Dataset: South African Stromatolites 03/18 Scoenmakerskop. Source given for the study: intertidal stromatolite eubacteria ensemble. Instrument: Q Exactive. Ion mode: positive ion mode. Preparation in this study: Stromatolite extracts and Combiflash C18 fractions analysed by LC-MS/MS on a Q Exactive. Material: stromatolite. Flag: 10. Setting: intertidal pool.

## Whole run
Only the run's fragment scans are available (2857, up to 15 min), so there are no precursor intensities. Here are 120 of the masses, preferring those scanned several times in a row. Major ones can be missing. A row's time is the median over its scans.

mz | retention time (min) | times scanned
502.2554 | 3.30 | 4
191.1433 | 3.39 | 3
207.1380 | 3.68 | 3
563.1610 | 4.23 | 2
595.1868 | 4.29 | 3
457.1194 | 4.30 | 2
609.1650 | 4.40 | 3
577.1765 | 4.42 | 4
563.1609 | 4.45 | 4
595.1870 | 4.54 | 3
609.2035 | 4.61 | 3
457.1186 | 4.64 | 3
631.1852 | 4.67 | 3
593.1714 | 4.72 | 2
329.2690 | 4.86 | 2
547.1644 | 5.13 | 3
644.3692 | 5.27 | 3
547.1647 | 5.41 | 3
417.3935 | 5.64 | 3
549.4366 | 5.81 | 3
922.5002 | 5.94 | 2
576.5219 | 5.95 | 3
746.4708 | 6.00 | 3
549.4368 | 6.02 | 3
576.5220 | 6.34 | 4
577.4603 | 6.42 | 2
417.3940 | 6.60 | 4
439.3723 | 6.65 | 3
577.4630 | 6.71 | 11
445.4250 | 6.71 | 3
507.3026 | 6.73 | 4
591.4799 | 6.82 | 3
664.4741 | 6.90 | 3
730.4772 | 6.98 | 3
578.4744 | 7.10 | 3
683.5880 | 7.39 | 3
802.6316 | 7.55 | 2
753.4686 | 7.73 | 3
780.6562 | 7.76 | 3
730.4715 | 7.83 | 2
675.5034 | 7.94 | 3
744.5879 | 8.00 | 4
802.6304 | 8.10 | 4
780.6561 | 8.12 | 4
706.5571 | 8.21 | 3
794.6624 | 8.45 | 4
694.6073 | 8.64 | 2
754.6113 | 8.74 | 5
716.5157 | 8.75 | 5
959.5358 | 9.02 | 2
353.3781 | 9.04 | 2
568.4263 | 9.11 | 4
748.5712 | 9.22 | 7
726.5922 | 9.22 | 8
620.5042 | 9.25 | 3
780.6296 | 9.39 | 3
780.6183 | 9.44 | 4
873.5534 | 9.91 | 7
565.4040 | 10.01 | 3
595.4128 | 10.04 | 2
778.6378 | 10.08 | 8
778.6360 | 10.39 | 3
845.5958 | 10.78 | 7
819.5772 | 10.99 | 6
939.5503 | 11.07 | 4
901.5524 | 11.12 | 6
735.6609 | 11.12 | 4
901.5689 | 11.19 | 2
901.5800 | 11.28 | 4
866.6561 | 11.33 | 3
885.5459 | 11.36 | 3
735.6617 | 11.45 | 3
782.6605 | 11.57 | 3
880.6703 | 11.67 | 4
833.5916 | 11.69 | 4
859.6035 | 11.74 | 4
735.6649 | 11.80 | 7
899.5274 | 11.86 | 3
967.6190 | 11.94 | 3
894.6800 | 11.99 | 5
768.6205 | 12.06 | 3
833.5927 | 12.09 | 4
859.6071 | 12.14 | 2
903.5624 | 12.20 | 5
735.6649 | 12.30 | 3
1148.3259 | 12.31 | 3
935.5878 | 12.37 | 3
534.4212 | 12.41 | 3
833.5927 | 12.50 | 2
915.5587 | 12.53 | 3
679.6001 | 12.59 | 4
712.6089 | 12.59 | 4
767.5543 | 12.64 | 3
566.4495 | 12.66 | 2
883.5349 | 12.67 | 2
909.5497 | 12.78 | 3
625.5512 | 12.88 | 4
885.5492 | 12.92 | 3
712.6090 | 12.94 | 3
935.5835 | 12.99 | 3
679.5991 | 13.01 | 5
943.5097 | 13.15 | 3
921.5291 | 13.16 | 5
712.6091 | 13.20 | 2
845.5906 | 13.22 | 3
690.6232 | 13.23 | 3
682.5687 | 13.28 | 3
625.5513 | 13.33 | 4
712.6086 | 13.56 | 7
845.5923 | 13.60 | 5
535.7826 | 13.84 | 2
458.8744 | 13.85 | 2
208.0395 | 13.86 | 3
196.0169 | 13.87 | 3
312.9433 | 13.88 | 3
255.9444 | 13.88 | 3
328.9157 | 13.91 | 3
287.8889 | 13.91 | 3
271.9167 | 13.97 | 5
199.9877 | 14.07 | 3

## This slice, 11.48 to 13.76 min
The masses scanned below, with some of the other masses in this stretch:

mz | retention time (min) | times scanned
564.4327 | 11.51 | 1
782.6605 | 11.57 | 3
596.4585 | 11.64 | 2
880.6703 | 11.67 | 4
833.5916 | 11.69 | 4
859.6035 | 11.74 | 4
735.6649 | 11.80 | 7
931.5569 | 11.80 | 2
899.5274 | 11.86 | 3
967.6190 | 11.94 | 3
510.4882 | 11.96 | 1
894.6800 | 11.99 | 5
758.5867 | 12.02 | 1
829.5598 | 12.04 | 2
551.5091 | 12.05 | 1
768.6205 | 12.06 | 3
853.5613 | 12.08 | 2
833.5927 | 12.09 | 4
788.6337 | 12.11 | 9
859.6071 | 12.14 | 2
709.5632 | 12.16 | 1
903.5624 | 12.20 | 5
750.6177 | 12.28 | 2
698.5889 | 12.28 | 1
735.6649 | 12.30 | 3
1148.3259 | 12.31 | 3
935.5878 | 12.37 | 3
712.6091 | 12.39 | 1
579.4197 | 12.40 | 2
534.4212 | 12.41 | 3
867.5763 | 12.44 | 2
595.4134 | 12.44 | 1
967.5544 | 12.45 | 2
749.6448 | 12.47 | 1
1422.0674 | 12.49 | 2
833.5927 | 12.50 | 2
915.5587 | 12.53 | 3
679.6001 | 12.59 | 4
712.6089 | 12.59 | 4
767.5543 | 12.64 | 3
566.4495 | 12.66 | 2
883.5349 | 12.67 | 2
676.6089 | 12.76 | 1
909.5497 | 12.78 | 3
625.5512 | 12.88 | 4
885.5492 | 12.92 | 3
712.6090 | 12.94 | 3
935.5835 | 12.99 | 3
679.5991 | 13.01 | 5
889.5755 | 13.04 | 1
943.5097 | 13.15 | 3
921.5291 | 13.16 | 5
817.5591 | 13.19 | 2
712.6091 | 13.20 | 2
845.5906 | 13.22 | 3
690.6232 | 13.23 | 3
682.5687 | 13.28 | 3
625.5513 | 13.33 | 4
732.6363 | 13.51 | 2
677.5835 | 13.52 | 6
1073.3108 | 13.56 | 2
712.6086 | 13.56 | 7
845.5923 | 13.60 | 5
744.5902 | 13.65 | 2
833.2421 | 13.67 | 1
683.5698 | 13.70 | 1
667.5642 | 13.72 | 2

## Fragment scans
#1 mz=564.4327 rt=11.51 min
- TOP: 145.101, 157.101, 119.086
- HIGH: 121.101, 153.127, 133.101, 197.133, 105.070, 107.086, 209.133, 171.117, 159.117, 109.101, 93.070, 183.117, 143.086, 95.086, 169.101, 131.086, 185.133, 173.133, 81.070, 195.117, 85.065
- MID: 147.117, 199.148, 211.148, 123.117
Fragments with one fitting formula: 173.133 C13H17+, 171.117 C13H15+, 169.101 C13H13+, 159.117 C12H15+, 157.101 C12H13+, 147.117 C11H15+, 145.101 C11H13+, 143.086 C11H11+, 133.101 C10H13+, 131.086 C10H11+, 123.117 C9H15+, 121.101 C9H13+, 119.086 C9H11+, 109.101 C8H13+, 107.086 C8H11+, 105.070 C8H9+, 95.086 C7H11+, 93.070 C7H9+, 85.065 C5H9O+, 81.070 C6H9+. Candidate ion formulas, none certain: C30H62NO6S+, score 0.20.

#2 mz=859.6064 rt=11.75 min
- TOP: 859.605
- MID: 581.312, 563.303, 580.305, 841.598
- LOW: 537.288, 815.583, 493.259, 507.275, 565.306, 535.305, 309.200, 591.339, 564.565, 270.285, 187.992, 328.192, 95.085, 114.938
Mass differences fit H2O to 841.598. Fragments with one fitting formula: 95.085 C7H11+.

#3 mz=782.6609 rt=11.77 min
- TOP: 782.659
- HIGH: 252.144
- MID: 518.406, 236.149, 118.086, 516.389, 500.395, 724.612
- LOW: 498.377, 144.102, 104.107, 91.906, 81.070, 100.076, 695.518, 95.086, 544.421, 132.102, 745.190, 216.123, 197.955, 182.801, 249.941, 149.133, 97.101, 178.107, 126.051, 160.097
Fragments with one fitting formula: 144.102 C7H14NO2+, 132.102 C6H14NO2+, 118.086 C5H12NO2+, 104.107 C5H14NO+, 100.076 C5H10NO+, 95.086 C7H11+, 81.070 C6H9+.

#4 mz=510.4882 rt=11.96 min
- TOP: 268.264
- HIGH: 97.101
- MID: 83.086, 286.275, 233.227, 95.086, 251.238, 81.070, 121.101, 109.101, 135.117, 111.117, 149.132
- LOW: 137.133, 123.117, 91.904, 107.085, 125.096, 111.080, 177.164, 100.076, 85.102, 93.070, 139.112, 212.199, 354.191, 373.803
Likely formula C32H63NO3 ([M+H]+, ion C32H64NO3+). (p = 0.86).
Peak assignments:
81.070 C6H9+
83.086 C6H11+
85.102 C6H13+
93.070 C7H9+
95.086 C7H11+
97.101 C7H13+
100.076 C5H10NO+
107.085 C8H11+
109.101 C8H13+
111.080 C7H11O+
111.117 C8H15+
121.101 C9H13+
123.117 C9H15+
125.096 C8H13O+
135.117 C10H15+
137.133 C10H17+
139.112 C9H15O+
149.132 C11H17+
177.164 C13H21+
233.227 C17H29+
251.238 C17H31O+
268.264 C17H34NO+
286.275 C17H36NO2+

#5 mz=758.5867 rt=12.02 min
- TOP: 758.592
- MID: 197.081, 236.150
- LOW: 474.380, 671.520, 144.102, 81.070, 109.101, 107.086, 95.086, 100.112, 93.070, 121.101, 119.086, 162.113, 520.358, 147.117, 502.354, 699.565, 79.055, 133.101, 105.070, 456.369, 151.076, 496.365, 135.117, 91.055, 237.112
Fragments with one fitting formula: 162.113 C7H16NO3+, 151.076 C9H11O2+, 147.117 C11H15+, 135.117 C10H15+, 133.101 C10H13+, 121.101 C9H13+, 119.086 C9H11+, 109.101 C8H13+, 107.086 C8H11+, 105.070 C8H9+, 100.112 C6H14N+, 95.086 C7H11+, 93.070 C7H9+, 91.055 C7H7+, 81.070 C6H9+, 79.055 C6H7+.

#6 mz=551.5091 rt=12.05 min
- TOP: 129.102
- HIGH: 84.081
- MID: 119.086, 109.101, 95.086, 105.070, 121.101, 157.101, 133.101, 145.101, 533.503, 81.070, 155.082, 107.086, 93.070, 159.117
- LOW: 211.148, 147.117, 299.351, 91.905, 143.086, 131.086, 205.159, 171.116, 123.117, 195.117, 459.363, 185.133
Fragments with one fitting formula: 171.116 C13H15+, 159.117 C12H15+, 157.101 C12H13+, 147.117 C11H15+, 145.101 C11H13+, 143.086 C11H11+, 133.101 C10H13+, 131.086 C10H11+, 129.102 C6H13N2O+, 123.117 C9H15+, 121.101 C9H13+, 119.086 C9H11+, 109.101 C8H13+, 107.086 C8H11+, 105.070 C8H9+, 95.086 C7H11+, 93.070 C7H9+, 84.081 C5H10N+, 81.070 C6H9+. Commonly read as 84.081 (lysine or pipecolate immonium), though other structures fit.

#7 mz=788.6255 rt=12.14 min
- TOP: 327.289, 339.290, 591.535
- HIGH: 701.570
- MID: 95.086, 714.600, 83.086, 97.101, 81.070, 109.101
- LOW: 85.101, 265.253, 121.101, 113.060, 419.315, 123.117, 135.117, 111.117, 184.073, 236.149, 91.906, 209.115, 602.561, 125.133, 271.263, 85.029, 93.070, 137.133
The fragments point to monogalactosyldiacylglycerol: MGDG 17:0_18:1, C44H82O10, [M+NH4]+.
Peak assignments:
81.070 C6H9+
83.086 C6H11+
85.101 C6H13+
95.086 C7H11+
97.101 C7H13+
109.101 C8H13+
113.060 C6H9O2+
121.101 C9H13+
123.117 C9H15+
135.117 C10H15+
265.253 C18H33O+
327.289 C20H39O3+
339.290 C21H39O3+
419.315 C26H43O4+
591.535 C38H71O4+ (loss of C6H15NO6)

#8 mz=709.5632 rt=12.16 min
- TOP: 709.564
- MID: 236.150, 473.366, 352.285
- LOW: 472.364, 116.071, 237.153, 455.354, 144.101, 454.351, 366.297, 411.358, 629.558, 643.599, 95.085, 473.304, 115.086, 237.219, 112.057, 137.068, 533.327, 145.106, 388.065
Fragments with one fitting formula: 116.071 C5H10NO2+, 95.085 C7H11+.

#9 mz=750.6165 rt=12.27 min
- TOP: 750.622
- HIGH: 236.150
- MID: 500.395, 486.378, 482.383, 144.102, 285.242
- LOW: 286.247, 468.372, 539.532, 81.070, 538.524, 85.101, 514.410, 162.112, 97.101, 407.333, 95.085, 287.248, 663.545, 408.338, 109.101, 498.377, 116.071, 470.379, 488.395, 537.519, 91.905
Fragments with one fitting formula: 144.102 C7H14NO2+, 85.101 C6H13+, 81.070 C6H9+.

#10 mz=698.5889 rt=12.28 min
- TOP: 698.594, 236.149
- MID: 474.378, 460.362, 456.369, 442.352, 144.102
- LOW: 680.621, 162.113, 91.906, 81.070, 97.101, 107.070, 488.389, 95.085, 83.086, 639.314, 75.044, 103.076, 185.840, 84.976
Best ion formula, uncertain: C41H80NO7+.
Peak assignments:
81.070 C6H9+
144.102 C7H14NO2+
162.113 C7H16NO3+
236.149 C10H22NO5+
442.352 C25H48NO5+
456.369 C26H50NO5+
460.362 C25H50NO6+
474.378 C26H52NO6+
698.594 precursor

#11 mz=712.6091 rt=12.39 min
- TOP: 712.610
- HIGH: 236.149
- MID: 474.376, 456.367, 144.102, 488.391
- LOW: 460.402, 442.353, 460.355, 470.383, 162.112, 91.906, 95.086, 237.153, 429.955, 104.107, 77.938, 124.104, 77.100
Fragments are those of a DGTS or DGTA betaine lipid. Mass fits DGTS 32:0, C42H81NO7, as [M+H]+.
Peak assignments:
144.102 C7H14NO2+
162.112 C7H16NO3+
236.149 C10H22NO5+
442.353 C25H48NO5+
456.367 C26H50NO5+
460.402 C26H54NO5+
470.383 C27H52NO5+
712.610 precursor

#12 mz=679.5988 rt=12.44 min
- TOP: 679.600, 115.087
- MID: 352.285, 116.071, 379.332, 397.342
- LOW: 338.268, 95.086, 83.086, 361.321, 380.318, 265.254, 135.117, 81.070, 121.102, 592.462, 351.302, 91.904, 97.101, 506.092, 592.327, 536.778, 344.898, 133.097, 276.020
Likely formula C41H78N2O5 ([M+H]+, ion C41H79N2O5+). (p = 0.94). Likely class: Carboxylic acids and derivatives.
Chance of each structure for C41H78N2O5 [M+H]+:
CCCCCCCCC=CCCCCCCCC(=O)OC(CCCCCCCCCCCCCCC)CC(=O)NC(CCCN)C(=O)O (in silico) 0.10
CCCCCCCCC=CCCCCCCCC(=O)OC(CCCCCCCCC)CCCCCCCC(=O)NC(CCCN)C(=O)O 0.10
not listed 0.80
Peak assignments:
81.070 C6H9+
83.086 C6H11+
95.086 C7H11+
115.087 C5H11N2O+
116.071 C5H10NO2+
121.102 C9H13+
135.117 C10H15+
338.268 C20H36NO3+
352.285 C21H38NO3+
361.321 C23H41N2O+
379.332 C23H43N2O2+
380.318 C23H42NO3+
397.342 C23H45N2O3+
679.600 precursor

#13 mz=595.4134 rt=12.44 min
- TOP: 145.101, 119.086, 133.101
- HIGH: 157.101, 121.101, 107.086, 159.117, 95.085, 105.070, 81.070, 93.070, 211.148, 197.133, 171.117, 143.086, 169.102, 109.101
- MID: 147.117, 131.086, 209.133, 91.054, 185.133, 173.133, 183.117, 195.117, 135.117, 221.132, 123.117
Formula C41H54O3 ([M+H]+), rings plus double bonds: 15. No structure assigned.
Peak assignments:
81.070 C6H9+
91.054 C7H7+
93.070 C7H9+
95.085 C7H11+
105.070 C8H9+
107.086 C8H11+
109.101 C8H13+
119.086 C9H11+
121.101 C9H13+
123.117 C9H15+
131.086 C10H11+
133.101 C10H13+
135.117 C10H15+
143.086 C11H11+
145.101 C11H13+
147.117 C11H15+
157.101 C12H13+
159.117 C12H15+
169.102 C13H13+
171.117 C13H15+
173.133 C13H17+
183.117 C14H15+
185.133 C14H17+
195.117 C15H15+
197.133 C15H17+
209.133 C16H17+
211.148 C16H19+
221.132 C17H17+

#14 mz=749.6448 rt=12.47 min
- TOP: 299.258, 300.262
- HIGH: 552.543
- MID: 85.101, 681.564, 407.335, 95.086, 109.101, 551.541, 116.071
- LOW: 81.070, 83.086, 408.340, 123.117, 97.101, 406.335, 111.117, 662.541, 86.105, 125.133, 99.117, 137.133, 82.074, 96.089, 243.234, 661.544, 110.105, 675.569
Fragments with one fitting formula: 123.117 C9H15+, 116.071 C5H10NO2+, 111.117 C8H15+, 109.101 C8H13+, 97.101 C7H13+, 95.086 C7H11+, 85.101 C6H13+, 83.086 C6H11+, 81.070 C6H9+.

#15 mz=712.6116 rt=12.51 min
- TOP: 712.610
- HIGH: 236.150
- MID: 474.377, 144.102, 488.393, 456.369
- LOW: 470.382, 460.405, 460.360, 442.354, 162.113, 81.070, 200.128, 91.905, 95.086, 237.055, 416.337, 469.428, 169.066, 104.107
[M+H]+ of DGTS 32:0, C42H81NO7 (rule-based lipid annotation).
Peak assignments:
144.102 C7H14NO2+
162.113 C7H16NO3+
236.150 C10H22NO5+
442.354 C25H48NO5+
456.369 C26H50NO5+
470.382 C27H52NO5+
474.377 C26H52NO6+
488.393 C27H54NO6+
712.610 precursor

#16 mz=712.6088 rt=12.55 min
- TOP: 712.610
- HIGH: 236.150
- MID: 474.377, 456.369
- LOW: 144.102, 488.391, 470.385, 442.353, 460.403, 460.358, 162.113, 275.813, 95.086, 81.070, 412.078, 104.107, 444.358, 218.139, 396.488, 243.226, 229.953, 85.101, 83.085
DGTS or DGTA betaine lipid; DGTS 32:0; C42H81NO7; [M+H]+.
Peak assignments:
144.102 C7H14NO2+
162.113 C7H16NO3+
236.150 C10H22NO5+
442.353 C25H48NO5+
456.369 C26H50NO5+
470.385 C27H52NO5+
712.610 precursor

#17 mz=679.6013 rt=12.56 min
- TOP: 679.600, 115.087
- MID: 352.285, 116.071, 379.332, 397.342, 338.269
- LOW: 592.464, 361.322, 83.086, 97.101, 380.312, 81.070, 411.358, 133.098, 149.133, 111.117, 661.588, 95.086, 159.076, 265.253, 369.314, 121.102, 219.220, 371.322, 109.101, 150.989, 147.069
Likely formula C41H78N2O5 ([M+H]+, ion C41H79N2O5+). (p = 0.94). Likely class: Carboxylic acids and derivatives.
Chance of each structure for C41H78N2O5 [M+H]+:
CCCCCCCCC=CCCCCCCCC(=O)OC(CCCCCCCCCCCCCCC)CC(=O)NC(CCCN)C(=O)O (in silico) 0.10
CCCCCCCCC=CCCCCCCCC(=O)OC(CCCCCCCCC)CCCCCCCC(=O)NC(CCCN)C(=O)O 0.10
not listed 0.80
Peak assignments:
83.086 C6H11+
97.101 C7H13+
115.087 C5H11N2O+
116.071 C5H10NO2+
338.269 C20H36NO3+
352.285 C21H38NO3+
361.322 C23H41N2O+
379.332 C23H43N2O2+
397.342 C23H45N2O3+
679.600 precursor

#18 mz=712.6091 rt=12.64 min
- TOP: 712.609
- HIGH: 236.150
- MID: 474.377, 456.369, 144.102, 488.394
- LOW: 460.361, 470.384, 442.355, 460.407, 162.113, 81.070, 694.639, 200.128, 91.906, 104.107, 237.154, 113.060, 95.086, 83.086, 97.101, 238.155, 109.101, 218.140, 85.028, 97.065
[M+H]+ of DGTS 32:0, C42H81NO7 (rule-based lipid annotation).
Peak assignments:
144.102 C7H14NO2+
162.113 C7H16NO3+
236.150 C10H22NO5+
442.355 C25H48NO5+
456.369 C26H50NO5+
460.361 C25H50NO6+
470.384 C27H52NO5+
474.377 C26H52NO6+
488.394 C27H54NO6+
712.609 precursor

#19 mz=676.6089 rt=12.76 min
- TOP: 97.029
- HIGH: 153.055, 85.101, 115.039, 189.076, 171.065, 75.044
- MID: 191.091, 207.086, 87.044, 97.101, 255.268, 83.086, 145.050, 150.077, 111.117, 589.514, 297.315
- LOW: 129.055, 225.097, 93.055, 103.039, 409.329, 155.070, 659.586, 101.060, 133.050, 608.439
Fragments with one fitting formula: 153.055 C8H9O3+, 115.039 C5H7O3+, 111.117 C8H15+, 103.039 C4H7O3+, 101.060 C5H9O2+, 97.101 C7H13+, 97.029 C5H5O2+, 93.055 C3H9O3+, 87.044 C4H7O2+, 85.101 C6H13+, 83.086 C6H11+, 75.044 C3H7O2+.

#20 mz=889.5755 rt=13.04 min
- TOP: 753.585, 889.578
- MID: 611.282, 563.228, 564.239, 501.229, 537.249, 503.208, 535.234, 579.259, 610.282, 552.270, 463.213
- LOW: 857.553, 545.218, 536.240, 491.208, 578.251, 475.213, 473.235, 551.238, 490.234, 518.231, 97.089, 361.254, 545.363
Likely formula C55H74N4O6 ([M+H]+, ion C55H75N4O6+). The selected precursor is its M+2 isotope peak. (p = 0.76)

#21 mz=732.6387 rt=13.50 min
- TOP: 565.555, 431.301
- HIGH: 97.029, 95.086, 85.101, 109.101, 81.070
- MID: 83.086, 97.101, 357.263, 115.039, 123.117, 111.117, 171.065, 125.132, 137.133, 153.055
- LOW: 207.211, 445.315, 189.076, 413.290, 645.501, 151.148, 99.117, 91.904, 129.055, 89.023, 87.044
Fragments with one fitting formula: 151.148 C11H19+, 137.133 C10H17+, 125.132 C9H17+, 123.117 C9H15+, 115.039 C5H7O3+, 111.117 C8H15+, 109.101 C8H13+, 99.117 C7H15+, 97.101 C7H13+, 97.029 C5H5O2+, 95.086 C7H11+, 85.101 C6H13+, 83.086 C6H11+, 81.070 C6H9+. Candidate ion formulas, none certain: C42H86NO8+, score 0.26.

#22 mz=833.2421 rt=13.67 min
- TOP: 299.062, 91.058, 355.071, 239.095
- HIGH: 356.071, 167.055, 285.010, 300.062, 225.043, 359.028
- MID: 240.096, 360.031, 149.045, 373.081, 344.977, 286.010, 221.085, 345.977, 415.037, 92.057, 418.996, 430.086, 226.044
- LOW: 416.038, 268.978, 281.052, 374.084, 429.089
Reads as siloxane background ion. (p = 0.95)

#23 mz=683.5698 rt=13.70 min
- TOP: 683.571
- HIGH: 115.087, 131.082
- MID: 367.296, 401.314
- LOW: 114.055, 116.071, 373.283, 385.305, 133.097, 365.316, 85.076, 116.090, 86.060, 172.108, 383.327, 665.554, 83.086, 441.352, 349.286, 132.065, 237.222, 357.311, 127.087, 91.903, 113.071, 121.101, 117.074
Best ion formula, uncertain: C41H76N2NaO4+. This ion alone may not settle the call. (p = 0.68).
Peak assignments:
83.086 C6H11+
85.076 C4H9N2+
86.060 C4H8NO+
114.055 C5H8NO2+
115.087 C5H11N2O+
116.071 C5H10NO2+
131.082 C5H11N2O2+
132.065 C5H10NO3+
133.097 C5H13N2O2+
237.222 C16H29O+
357.311 C20H41N2O3+
365.316 C22H41N2O2+
373.283 C21H38N2NaO2+
401.314 C23H42N2NaO2+
683.571 precursor

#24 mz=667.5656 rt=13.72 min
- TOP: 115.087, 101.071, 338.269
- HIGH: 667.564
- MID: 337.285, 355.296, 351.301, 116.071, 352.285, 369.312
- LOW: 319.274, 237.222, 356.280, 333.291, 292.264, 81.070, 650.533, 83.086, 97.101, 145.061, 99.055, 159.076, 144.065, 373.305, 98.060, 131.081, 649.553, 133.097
Likely formula C39H74N2O6 ([M+H]+, ion C39H75N2O6+). (p = 0.95). Likely class: Carboxylic acids and derivatives.
Peak assignments:
81.070 C6H9+
101.071 C4H9N2O+
115.087 C5H11N2O+
116.071 C5H10NO2+
237.222 C16H29O+
292.264 C19H34NO+
319.274 C20H35N2O+
333.291 C21H37N2O+
337.285 C20H37N2O2+
338.269 C20H36NO3+
351.301 C21H39N2O2+
352.285 C21H38NO3+
355.296 C20H39N2O3+
356.280 C20H38NO4+
369.312 C21H41N2O3+
667.564 precursor

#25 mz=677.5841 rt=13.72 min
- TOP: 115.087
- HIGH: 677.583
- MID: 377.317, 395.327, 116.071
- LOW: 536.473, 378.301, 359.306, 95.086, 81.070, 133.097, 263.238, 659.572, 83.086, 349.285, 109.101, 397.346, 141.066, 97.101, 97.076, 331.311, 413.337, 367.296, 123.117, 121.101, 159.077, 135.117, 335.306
Likely formula C41H76N2O5 ([M+H]+, ion C41H77N2O5+). (p = 0.91).
Chance of each structure for C41H76N2O5 [M+H]+:
CCCCCCCCC=CCCCCCCCC(=O)OC(C=CCCCCCCCC)CCCCCCC(=O)NC(CCCN)C(=O)O 0.06
CCCCCCCCC=CCCCCCCCC(=O)OC(CCCCCC=CCCCCCCCC)CC(=O)NC(CCCN)C(=O)O (in silico) 0.05
not listed 0.89
Peak assignments:
95.086 C7H11+
115.087 C5H11N2O+
116.071 C5H10NO2+
359.306 C23H39N2O+
377.317 C23H41N2O2+
378.301 C23H40NO3+
395.327 C23H43N2O3+
677.583 precursor

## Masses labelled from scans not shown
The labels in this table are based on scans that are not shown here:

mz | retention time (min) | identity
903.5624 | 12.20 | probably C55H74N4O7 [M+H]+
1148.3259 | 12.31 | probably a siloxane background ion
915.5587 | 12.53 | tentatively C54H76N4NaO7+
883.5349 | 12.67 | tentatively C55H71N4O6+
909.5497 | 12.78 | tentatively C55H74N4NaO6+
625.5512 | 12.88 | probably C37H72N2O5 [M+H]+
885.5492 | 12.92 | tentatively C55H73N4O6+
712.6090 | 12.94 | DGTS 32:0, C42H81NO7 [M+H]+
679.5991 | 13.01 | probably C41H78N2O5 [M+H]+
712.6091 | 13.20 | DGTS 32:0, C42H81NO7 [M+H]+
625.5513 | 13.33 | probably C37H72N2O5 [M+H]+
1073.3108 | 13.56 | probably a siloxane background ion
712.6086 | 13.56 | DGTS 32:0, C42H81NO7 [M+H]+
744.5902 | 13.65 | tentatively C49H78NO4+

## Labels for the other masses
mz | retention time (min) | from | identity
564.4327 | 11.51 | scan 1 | unassigned
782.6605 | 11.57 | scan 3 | unassigned
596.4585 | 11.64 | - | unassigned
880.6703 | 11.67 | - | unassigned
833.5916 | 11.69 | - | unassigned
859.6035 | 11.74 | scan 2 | unassigned
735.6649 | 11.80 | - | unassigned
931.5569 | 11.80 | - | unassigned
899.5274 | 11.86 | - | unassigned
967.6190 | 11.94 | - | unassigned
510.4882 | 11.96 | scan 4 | probably C32H63NO3 [M+H]+
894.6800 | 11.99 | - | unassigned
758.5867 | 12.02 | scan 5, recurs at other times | unassigned (perhaps background, or a peak's tail)
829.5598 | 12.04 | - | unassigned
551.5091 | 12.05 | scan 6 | unassigned
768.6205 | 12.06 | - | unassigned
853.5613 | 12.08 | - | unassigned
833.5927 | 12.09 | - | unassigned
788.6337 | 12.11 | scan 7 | MGDG 17:0_18:1, C44H82O10 [M+NH4]+
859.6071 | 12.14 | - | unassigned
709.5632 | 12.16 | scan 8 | unassigned
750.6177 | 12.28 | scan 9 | unassigned
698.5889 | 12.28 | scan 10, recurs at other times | tentatively C41H80NO7+ (perhaps background, or a peak's tail)
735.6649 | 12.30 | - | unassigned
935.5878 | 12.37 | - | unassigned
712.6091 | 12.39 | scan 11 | DGTS 32:0, C42H81NO7 [M+H]+
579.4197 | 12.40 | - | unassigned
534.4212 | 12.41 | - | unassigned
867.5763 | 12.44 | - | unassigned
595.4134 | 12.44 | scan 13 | probably C41H54O3 [M+H]+
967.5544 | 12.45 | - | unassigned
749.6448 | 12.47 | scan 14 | unassigned
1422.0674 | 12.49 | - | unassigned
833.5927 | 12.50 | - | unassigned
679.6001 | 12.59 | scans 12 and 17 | probably C41H78N2O5 [M+H]+
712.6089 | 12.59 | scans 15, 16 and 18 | DGTS 32:0, C42H81NO7 [M+H]+
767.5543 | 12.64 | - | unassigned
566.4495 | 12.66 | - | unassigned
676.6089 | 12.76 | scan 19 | unassigned
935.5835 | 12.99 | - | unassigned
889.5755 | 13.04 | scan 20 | perhaps an isotope peak of C55H75N4O6+
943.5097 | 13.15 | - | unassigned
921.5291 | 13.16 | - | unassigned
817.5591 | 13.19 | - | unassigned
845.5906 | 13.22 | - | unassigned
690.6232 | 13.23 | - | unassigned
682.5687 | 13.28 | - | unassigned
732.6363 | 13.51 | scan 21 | unassigned
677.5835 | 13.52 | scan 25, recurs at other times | probably C41H76N2O5 [M+H]+ (perhaps background, or a peak's tail)
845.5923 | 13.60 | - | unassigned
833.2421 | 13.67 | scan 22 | probably a siloxane background ion
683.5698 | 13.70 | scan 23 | tentatively C41H76N2NaO4+
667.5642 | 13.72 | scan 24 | probably C39H74N2O6 [M+H]+